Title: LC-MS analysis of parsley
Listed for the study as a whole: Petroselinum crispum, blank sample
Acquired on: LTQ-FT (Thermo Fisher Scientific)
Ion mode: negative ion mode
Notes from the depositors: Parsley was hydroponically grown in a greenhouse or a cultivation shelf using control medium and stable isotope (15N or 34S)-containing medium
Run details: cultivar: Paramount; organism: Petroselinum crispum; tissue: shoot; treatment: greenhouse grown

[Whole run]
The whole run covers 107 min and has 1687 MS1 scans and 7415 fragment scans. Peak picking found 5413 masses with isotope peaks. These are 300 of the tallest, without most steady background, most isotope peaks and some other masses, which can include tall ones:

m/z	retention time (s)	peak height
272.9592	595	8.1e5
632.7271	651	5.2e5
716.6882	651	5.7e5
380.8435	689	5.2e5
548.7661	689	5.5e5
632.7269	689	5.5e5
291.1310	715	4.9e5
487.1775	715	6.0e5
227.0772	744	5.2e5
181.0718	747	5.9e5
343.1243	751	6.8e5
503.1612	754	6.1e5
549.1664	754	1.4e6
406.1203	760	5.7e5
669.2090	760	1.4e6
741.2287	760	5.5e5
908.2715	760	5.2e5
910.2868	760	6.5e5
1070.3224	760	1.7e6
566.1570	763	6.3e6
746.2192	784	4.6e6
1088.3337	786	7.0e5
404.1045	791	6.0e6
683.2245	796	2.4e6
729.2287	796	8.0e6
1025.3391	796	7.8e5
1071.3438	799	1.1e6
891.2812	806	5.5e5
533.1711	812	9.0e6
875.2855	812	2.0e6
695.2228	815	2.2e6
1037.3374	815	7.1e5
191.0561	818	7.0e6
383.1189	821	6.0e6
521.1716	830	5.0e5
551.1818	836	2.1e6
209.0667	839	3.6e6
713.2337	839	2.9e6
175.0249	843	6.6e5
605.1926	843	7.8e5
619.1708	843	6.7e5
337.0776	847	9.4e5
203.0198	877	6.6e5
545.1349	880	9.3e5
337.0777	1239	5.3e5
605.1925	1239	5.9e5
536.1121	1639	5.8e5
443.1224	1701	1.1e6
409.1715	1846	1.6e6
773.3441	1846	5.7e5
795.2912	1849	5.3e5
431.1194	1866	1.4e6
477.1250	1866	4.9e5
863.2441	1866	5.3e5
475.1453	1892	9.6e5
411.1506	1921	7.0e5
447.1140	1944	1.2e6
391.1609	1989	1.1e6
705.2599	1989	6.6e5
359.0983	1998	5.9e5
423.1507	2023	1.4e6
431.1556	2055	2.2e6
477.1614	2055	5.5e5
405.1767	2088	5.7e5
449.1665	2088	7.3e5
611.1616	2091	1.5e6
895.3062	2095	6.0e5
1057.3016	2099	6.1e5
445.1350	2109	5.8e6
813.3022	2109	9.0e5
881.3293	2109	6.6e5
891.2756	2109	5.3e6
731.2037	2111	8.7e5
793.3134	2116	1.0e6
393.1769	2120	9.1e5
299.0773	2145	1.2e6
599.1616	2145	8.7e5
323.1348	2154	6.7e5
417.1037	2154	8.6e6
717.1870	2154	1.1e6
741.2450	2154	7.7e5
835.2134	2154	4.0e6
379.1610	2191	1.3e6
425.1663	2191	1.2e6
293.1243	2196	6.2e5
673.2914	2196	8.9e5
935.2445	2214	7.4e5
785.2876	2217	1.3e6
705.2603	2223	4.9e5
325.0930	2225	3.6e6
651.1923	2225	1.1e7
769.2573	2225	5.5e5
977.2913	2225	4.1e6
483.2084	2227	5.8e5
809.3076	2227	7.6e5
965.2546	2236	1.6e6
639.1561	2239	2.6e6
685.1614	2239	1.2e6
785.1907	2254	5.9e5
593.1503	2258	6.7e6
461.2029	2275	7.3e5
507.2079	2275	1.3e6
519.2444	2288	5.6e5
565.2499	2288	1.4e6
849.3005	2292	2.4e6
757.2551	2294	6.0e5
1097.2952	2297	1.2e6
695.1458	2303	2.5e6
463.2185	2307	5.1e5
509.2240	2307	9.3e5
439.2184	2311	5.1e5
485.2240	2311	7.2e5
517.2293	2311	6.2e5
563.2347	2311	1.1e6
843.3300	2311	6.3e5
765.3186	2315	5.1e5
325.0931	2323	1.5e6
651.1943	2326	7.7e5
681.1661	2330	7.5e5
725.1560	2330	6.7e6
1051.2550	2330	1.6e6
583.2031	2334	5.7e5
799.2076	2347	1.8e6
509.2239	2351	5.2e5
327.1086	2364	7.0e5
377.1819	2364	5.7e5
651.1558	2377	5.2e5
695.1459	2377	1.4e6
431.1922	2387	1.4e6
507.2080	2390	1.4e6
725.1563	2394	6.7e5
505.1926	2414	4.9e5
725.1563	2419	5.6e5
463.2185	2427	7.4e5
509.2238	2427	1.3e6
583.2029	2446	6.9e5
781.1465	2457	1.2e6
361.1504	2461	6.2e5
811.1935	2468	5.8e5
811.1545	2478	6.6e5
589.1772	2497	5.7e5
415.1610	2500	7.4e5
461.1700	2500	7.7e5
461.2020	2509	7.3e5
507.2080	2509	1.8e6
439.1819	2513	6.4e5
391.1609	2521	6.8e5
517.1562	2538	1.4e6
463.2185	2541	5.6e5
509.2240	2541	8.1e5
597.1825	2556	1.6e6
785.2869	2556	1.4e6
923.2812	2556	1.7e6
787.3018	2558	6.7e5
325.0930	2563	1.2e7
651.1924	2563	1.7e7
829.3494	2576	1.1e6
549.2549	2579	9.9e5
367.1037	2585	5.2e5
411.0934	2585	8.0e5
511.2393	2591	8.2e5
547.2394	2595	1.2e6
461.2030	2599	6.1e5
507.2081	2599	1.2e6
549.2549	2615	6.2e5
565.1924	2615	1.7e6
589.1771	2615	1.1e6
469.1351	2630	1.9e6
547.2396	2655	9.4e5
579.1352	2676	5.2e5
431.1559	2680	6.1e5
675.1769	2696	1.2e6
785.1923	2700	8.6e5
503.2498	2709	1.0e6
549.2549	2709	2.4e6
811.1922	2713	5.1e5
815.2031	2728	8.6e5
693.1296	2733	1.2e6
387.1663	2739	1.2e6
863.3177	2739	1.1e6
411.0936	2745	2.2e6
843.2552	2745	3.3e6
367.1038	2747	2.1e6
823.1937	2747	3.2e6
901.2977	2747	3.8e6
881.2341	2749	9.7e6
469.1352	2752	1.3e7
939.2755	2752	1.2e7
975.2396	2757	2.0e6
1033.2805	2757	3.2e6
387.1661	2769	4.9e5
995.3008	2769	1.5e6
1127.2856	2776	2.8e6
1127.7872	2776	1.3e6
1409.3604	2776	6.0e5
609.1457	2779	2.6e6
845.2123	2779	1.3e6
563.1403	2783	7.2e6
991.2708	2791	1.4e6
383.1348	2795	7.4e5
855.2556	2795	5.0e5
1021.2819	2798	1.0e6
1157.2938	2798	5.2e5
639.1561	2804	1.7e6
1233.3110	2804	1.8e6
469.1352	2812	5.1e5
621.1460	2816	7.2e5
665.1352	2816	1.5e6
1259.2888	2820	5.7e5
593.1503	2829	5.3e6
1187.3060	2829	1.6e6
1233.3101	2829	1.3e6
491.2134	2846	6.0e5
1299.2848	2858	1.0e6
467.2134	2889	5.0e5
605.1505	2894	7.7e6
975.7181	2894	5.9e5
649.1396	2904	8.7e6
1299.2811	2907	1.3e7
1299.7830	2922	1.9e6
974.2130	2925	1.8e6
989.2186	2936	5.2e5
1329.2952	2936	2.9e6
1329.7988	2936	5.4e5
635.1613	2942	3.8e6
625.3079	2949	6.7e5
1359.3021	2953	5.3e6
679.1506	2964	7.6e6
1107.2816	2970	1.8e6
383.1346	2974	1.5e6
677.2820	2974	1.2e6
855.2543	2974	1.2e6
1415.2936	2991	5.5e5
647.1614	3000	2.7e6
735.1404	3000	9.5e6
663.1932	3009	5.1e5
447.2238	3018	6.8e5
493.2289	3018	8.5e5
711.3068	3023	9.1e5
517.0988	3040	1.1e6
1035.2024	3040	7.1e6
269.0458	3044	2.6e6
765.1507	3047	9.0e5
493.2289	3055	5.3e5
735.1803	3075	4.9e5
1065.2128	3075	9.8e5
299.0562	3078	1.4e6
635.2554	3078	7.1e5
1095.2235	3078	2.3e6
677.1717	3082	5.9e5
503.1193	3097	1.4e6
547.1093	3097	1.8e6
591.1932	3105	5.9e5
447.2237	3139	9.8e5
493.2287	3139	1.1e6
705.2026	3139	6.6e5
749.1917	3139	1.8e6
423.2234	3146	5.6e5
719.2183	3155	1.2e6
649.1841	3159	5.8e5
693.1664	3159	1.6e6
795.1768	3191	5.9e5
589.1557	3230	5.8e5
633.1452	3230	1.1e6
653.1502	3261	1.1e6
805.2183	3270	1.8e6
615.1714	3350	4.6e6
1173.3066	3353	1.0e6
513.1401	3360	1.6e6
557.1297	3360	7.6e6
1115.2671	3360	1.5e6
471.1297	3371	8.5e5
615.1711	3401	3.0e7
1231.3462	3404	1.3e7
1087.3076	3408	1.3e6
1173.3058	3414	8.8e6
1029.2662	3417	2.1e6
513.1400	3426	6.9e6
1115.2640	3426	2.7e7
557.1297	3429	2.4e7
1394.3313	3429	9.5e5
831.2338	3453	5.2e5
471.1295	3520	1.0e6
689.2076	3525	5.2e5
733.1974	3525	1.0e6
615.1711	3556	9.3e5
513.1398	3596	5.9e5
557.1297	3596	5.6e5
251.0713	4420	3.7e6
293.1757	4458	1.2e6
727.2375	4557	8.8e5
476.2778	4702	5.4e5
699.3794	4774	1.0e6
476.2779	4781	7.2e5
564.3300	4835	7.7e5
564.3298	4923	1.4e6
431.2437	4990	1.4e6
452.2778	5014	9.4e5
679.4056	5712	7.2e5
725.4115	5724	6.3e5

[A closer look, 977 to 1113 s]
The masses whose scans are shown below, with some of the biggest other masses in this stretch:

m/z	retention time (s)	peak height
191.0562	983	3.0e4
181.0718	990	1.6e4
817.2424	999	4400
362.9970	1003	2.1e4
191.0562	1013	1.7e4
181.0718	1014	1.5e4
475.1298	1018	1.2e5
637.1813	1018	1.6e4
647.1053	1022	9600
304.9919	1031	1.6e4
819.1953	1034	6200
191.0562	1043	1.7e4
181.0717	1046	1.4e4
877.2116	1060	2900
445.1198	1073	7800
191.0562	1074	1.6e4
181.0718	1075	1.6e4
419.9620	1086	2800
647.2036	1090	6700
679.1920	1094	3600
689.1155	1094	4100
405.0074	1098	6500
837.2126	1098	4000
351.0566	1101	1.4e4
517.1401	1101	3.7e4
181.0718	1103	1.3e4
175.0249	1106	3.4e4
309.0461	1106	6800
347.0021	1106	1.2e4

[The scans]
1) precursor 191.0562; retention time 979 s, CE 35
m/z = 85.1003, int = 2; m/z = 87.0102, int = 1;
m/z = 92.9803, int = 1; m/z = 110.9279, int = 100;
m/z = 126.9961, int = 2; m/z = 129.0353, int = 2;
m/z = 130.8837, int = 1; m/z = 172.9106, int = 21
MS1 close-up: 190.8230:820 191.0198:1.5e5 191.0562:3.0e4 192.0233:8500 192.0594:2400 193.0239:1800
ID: Tentative composition C7H11O6-. Much of the strong signal is not assigned to this ion. The spectrum may be mixed.

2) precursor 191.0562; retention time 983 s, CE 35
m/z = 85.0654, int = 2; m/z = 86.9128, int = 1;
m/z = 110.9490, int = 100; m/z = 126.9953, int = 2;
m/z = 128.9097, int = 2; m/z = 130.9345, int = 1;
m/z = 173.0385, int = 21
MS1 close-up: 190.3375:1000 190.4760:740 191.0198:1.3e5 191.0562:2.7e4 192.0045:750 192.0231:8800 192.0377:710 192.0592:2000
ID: Tentative composition C7H11O6-. A better scan would help confirm this. Much of the strong signal is not assigned to this ion. The spectrum may be mixed.

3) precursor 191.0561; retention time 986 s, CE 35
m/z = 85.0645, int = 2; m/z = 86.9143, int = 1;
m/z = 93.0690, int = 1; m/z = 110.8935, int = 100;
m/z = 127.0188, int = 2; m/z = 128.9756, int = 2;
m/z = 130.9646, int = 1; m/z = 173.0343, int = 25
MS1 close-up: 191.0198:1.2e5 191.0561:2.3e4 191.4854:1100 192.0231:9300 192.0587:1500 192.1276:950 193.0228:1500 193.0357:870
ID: Tentative composition C7H11O6-. Much of the strong signal is not assigned to this ion. The spectrum may be mixed.

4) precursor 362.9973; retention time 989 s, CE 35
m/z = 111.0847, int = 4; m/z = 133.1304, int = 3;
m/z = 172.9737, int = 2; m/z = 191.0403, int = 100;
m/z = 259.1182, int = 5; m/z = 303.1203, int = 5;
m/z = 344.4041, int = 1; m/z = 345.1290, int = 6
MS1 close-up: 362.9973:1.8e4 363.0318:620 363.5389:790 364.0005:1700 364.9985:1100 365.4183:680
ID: Likely inorganic or metal-containing ion. A better scan would help confirm this. (p = 0.78)

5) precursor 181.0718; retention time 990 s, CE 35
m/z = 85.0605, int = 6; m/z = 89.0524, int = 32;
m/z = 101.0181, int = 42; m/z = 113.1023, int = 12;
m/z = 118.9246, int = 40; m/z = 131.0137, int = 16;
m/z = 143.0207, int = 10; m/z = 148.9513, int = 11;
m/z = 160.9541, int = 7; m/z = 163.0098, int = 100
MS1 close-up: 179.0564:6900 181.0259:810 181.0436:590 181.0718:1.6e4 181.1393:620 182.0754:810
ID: Tentative composition C6H13O6-. Much of the strong signal is not assigned to this ion.

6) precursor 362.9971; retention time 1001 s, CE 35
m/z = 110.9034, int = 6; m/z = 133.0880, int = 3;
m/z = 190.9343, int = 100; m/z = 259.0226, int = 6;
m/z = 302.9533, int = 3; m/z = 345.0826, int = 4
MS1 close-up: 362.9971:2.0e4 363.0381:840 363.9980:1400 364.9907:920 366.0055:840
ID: Likely inorganic or metal-containing ion. (p = 0.65)

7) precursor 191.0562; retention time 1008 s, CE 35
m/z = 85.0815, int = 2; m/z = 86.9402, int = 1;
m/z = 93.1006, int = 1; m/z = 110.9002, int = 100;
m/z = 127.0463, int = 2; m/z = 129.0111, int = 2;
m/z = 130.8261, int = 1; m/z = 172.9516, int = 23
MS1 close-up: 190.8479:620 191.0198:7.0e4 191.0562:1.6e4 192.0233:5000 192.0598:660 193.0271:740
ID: Tentative composition C7H11O6-. Much of the strong signal is not assigned to this ion. The spectrum may be mixed.

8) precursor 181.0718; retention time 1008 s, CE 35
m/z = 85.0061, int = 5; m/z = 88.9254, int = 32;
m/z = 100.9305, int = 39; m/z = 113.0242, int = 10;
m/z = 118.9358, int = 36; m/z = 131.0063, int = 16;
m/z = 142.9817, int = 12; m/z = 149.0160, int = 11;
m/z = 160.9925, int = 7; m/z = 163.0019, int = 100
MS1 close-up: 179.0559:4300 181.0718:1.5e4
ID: Tentative composition C6H13O6-. Much of the strong signal is not assigned to this ion.

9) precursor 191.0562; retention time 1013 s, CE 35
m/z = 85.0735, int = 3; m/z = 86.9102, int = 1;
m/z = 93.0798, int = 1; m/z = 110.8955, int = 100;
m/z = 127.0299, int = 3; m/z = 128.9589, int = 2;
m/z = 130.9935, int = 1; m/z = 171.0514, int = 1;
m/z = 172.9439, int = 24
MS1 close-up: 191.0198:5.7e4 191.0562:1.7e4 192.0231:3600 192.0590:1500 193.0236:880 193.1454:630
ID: Tentative composition C7H11O6-. Much of the strong signal is not assigned to this ion. The spectrum may be mixed.

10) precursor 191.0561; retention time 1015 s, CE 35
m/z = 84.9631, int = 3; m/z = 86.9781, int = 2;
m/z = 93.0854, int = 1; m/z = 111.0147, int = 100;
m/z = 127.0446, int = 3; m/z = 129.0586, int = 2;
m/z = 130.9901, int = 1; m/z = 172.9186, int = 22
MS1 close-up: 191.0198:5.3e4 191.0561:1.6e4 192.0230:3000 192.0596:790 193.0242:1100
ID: Tentative composition C7H11O6-. Much of the strong signal is not assigned to this ion. The spectrum may be mixed.

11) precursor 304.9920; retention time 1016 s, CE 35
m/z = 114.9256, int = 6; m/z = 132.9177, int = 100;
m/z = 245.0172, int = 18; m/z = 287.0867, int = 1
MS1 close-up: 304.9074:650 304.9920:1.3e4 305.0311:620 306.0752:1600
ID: Likely inorganic or metal-containing ion. A better scan would help confirm this. (p = 0.78)

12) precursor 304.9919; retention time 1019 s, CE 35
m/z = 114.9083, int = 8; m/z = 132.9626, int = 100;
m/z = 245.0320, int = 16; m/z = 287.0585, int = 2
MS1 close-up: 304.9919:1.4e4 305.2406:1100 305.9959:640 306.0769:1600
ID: Likely inorganic or metal-containing ion. A better scan would help confirm this. (p = 0.78)

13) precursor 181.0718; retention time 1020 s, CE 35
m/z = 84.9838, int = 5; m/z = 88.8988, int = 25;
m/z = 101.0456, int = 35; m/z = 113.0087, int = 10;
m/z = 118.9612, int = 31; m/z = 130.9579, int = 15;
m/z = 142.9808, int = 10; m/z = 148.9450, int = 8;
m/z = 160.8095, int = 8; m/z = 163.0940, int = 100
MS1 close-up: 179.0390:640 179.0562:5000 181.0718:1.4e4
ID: Tentative composition C6H13O6-. Much of the strong signal is not assigned to this ion.

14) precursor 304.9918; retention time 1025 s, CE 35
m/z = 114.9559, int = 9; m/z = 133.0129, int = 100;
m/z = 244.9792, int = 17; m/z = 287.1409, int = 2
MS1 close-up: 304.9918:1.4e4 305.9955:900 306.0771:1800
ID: Likely inorganic or metal-containing ion. A better scan would help confirm this. (p = 0.78)

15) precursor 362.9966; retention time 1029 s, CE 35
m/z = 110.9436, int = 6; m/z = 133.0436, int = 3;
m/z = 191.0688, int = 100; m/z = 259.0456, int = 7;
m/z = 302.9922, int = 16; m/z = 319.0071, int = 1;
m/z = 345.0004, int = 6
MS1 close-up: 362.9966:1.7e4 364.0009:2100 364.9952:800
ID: Likely inorganic or metal-containing ion. A better scan would help confirm this. (p = 0.78)

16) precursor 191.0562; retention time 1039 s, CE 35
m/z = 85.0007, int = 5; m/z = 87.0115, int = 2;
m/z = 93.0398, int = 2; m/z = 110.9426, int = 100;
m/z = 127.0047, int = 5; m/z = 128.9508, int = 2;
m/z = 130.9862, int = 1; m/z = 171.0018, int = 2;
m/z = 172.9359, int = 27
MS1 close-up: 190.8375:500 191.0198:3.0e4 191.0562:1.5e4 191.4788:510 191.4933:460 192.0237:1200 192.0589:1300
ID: The ion is C7H11O6-. A better scan would help confirm this. Much of the strong signal is not assigned to this ion. The spectrum may be mixed.

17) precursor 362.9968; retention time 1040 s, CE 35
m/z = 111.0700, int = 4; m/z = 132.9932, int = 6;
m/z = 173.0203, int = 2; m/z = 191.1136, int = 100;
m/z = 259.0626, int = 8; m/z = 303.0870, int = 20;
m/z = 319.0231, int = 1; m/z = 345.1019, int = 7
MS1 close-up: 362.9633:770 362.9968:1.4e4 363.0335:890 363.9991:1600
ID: Likely inorganic or metal-containing ion. A better scan would help confirm this. (p = 0.78)

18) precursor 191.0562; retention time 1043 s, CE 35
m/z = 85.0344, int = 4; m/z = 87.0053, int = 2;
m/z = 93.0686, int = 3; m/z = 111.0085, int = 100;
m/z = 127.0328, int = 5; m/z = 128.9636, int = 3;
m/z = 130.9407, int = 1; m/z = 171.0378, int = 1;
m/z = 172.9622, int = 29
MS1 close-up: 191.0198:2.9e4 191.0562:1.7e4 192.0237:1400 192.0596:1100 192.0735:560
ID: The ion is C7H11O6-. (p = 0.94).
Ranked candidates for C7H12O6 [M-H]-:
2,4,5,6-tetrahydroxy-3-oxoheptanal, CC(O)C(O)C(O)C(=O)C(O)C=O, p=10%
3,4-dihydroxy-6-(hydroxymethyl)-5-methoxyoxan-2-one, COC1C(CO)OC(=O)C(O)C1O, p=7%
O=COC1C(CO)OCC(O)C1O, p=5%
none of these, p=78%
Peaks:
111.0085 = C5H3O3-

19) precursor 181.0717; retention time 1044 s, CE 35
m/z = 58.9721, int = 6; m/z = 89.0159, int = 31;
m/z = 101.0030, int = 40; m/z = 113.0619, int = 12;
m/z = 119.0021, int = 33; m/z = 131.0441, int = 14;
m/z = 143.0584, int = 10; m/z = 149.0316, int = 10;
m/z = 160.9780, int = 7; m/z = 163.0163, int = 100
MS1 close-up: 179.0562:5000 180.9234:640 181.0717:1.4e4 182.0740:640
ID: Tentative composition C6H13O6-. Much of the strong signal is not assigned to this ion.

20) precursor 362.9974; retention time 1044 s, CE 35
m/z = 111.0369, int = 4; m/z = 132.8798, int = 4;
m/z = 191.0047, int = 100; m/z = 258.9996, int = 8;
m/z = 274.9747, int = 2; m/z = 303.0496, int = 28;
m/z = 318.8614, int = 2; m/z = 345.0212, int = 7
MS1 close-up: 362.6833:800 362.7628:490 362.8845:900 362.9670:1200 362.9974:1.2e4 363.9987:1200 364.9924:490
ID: Likely inorganic or metal-containing ion. A better scan would help confirm this. (p = 0.78)

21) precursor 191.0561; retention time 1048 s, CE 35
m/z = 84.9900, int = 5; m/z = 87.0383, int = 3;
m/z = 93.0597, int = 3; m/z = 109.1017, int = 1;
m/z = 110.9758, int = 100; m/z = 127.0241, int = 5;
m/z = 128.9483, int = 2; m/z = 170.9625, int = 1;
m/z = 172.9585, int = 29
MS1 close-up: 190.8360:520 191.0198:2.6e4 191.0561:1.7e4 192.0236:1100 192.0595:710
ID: Tentative composition C7H11O6-. Much of the strong signal is not assigned to this ion. The spectrum may be mixed.

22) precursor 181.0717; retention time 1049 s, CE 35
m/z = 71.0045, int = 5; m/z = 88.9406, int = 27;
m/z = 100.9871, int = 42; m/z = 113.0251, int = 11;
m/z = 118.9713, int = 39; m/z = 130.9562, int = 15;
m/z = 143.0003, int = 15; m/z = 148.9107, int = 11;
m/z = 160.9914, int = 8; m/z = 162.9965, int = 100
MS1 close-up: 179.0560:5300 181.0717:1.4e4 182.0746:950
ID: Tentative composition C6H13O6-. Much of the strong signal is not assigned to this ion.

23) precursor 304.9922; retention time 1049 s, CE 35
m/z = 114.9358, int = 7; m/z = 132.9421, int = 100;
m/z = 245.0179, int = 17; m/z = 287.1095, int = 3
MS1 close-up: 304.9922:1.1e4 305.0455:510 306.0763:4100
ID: Likely inorganic or metal-containing ion. (p = 0.65)

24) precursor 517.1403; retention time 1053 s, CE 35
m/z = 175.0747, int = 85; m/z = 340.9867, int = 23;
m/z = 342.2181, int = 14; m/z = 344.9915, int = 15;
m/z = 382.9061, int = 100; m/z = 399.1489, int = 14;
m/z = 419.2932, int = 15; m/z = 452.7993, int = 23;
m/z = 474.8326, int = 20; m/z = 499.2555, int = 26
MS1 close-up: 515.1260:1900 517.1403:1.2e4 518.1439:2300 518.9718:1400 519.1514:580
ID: Tentative composition C18H29O17-. A better scan would help confirm this. Much of the strong signal is not assigned to this ion.

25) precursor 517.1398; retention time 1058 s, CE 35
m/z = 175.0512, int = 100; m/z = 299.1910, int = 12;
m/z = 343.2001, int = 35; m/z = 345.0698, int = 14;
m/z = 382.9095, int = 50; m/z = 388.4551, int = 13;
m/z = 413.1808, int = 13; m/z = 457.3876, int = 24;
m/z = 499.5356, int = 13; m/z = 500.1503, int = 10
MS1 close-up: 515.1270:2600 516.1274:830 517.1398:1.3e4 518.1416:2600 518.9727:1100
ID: Tentative composition C18H29O17-. A better scan would help confirm this. Much of the strong signal is not assigned to this ion.

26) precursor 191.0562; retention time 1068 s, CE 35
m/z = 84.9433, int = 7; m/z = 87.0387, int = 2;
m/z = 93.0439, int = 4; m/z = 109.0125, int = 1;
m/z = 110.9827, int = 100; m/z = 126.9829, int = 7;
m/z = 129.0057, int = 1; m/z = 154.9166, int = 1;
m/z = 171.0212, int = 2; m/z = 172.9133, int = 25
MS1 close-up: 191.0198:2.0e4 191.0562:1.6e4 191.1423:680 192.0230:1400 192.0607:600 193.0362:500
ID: Tentative composition C7H11O6-. Much of the strong signal is not assigned to this ion. The spectrum may be mixed.

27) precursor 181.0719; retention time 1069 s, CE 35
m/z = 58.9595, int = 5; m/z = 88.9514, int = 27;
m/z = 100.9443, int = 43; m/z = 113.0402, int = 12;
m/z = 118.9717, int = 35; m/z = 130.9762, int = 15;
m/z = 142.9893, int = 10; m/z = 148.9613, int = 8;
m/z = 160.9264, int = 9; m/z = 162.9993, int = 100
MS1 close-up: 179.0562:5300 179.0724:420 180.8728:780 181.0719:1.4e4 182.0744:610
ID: Tentative composition C6H13O6-. Much of the strong signal is not assigned to this ion.

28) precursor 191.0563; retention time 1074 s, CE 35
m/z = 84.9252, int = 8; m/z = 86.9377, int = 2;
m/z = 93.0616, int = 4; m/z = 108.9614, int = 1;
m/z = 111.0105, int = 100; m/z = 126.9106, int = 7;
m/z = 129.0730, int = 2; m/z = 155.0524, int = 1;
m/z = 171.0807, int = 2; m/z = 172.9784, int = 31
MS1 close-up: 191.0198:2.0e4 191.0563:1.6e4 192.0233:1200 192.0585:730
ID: Tentative composition C7H11O6-. Much of the strong signal is not assigned to this ion. The spectrum may be mixed.

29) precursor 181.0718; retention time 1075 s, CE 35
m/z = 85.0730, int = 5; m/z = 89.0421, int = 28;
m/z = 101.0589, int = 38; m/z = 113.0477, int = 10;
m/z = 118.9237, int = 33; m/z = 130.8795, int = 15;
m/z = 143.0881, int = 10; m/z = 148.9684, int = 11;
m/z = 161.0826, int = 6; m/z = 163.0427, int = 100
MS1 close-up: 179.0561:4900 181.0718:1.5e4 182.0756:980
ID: Tentative composition C6H13O6-. Much of the strong signal is not assigned to this ion.

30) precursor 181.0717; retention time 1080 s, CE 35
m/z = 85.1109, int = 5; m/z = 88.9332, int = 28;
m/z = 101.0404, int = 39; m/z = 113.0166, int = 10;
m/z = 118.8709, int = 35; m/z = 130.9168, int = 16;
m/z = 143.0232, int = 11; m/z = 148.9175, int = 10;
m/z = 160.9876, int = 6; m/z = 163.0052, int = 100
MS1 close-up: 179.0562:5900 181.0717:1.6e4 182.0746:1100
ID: Tentative composition C6H13O6-. Much of the strong signal is not assigned to this ion.

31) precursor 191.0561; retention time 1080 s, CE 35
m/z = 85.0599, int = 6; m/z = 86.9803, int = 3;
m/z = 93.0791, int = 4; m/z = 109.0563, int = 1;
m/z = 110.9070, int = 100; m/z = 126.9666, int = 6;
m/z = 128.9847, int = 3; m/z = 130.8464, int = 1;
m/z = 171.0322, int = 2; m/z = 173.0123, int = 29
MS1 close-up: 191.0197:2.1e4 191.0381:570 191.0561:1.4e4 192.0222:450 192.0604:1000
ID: Tentative composition C7H11O6-. Much of the strong signal is not assigned to this ion. The spectrum may be mixed.

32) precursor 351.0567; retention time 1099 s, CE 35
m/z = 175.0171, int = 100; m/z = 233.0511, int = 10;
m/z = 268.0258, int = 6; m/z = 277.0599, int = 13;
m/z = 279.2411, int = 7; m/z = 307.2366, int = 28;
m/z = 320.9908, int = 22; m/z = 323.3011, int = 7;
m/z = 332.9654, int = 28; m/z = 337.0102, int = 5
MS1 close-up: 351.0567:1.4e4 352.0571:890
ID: Tentative composition C12H15O12-. Another ion of the same compound would help confirm this. Much of the strong signal is not assigned to this ion.

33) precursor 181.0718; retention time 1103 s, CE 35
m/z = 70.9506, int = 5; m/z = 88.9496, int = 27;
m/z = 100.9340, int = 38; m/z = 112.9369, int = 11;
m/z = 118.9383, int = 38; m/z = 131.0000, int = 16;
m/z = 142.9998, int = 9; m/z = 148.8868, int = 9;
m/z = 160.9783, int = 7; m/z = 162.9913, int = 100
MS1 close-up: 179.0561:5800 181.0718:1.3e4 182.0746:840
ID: Tentative composition C6H13O6-. Much of the strong signal is not assigned to this ion.

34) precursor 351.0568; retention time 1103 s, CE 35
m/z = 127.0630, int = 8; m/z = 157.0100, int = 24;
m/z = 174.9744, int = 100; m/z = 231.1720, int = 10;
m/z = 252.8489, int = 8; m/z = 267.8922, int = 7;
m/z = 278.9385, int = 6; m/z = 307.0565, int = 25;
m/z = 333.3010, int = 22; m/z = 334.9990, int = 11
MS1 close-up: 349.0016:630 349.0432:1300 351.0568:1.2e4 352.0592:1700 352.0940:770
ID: Tentative composition C12H15O12-. Another ion of the same compound would help confirm this.

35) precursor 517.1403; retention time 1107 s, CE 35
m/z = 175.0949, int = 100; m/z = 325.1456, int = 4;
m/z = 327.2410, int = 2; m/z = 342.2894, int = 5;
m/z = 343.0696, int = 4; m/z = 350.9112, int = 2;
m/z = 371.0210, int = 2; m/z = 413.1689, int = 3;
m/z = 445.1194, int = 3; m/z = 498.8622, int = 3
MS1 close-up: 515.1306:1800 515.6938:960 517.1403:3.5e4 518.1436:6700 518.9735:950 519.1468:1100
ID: Tentative composition C18H29O17-. A better scan would help confirm this. Much of the strong signal is not assigned to this ion.

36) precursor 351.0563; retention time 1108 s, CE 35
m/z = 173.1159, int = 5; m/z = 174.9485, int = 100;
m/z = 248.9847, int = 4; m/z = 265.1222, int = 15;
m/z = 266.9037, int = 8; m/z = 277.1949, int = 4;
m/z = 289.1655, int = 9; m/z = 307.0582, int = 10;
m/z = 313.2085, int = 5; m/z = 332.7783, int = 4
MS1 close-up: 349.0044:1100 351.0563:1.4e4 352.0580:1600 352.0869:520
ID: Tentative composition C12H15O12-. Another ion of the same compound would help confirm this. Much of the strong signal is not assigned to this ion.

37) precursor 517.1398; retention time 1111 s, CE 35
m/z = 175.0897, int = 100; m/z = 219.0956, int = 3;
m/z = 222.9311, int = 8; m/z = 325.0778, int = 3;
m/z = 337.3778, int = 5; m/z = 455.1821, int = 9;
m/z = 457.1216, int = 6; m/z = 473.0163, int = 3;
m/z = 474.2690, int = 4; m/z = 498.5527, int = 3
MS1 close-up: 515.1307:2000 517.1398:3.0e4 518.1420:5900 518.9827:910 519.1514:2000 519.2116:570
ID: Tentative composition C18H29O17-. A better scan would help confirm this. Much of the strong signal is not assigned to this ion.

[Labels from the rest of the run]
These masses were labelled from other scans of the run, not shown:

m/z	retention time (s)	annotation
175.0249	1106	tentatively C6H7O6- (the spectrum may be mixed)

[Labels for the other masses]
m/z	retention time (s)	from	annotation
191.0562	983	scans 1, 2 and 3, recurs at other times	tentatively C7H11O6- (the spectrum may be mixed) (perhaps background, or a peak's tail)
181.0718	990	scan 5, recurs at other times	tentatively C6H13O6- (the spectrum may be mixed) (perhaps background, or a peak's tail)
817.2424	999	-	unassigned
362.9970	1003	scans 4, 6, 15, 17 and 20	probably an inorganic or metal-containing ion
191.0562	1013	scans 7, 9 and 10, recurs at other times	tentatively C7H11O6- (the spectrum may be mixed) (perhaps background, or a peak's tail)
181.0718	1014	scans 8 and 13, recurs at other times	tentatively C6H13O6- (the spectrum may be mixed) (perhaps background, or a peak's tail)
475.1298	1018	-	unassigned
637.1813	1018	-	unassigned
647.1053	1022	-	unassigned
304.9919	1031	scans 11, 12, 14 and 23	probably an inorganic or metal-containing ion
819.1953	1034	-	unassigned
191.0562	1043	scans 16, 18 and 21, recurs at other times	probably C7H11O6- (the spectrum may be mixed) (perhaps background, or a peak's tail)
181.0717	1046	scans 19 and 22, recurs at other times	tentatively C6H13O6- (the spectrum may be mixed) (perhaps background, or a peak's tail)
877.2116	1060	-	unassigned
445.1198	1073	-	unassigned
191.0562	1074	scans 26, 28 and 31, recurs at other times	tentatively C7H11O6- (the spectrum may be mixed) (perhaps background, or a peak's tail)
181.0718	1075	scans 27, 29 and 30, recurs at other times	tentatively C6H13O6- (the spectrum may be mixed) (perhaps background, or a peak's tail)
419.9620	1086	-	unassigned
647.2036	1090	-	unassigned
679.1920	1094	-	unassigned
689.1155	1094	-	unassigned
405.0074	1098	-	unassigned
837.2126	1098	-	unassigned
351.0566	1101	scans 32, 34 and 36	tentatively C12H15O12- (the spectrum may be mixed)
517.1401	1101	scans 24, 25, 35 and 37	tentatively C18H29O17- (the spectrum may be mixed)
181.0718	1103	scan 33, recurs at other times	tentatively C6H13O6- (the spectrum may be mixed) (perhaps background, or a peak's tail)
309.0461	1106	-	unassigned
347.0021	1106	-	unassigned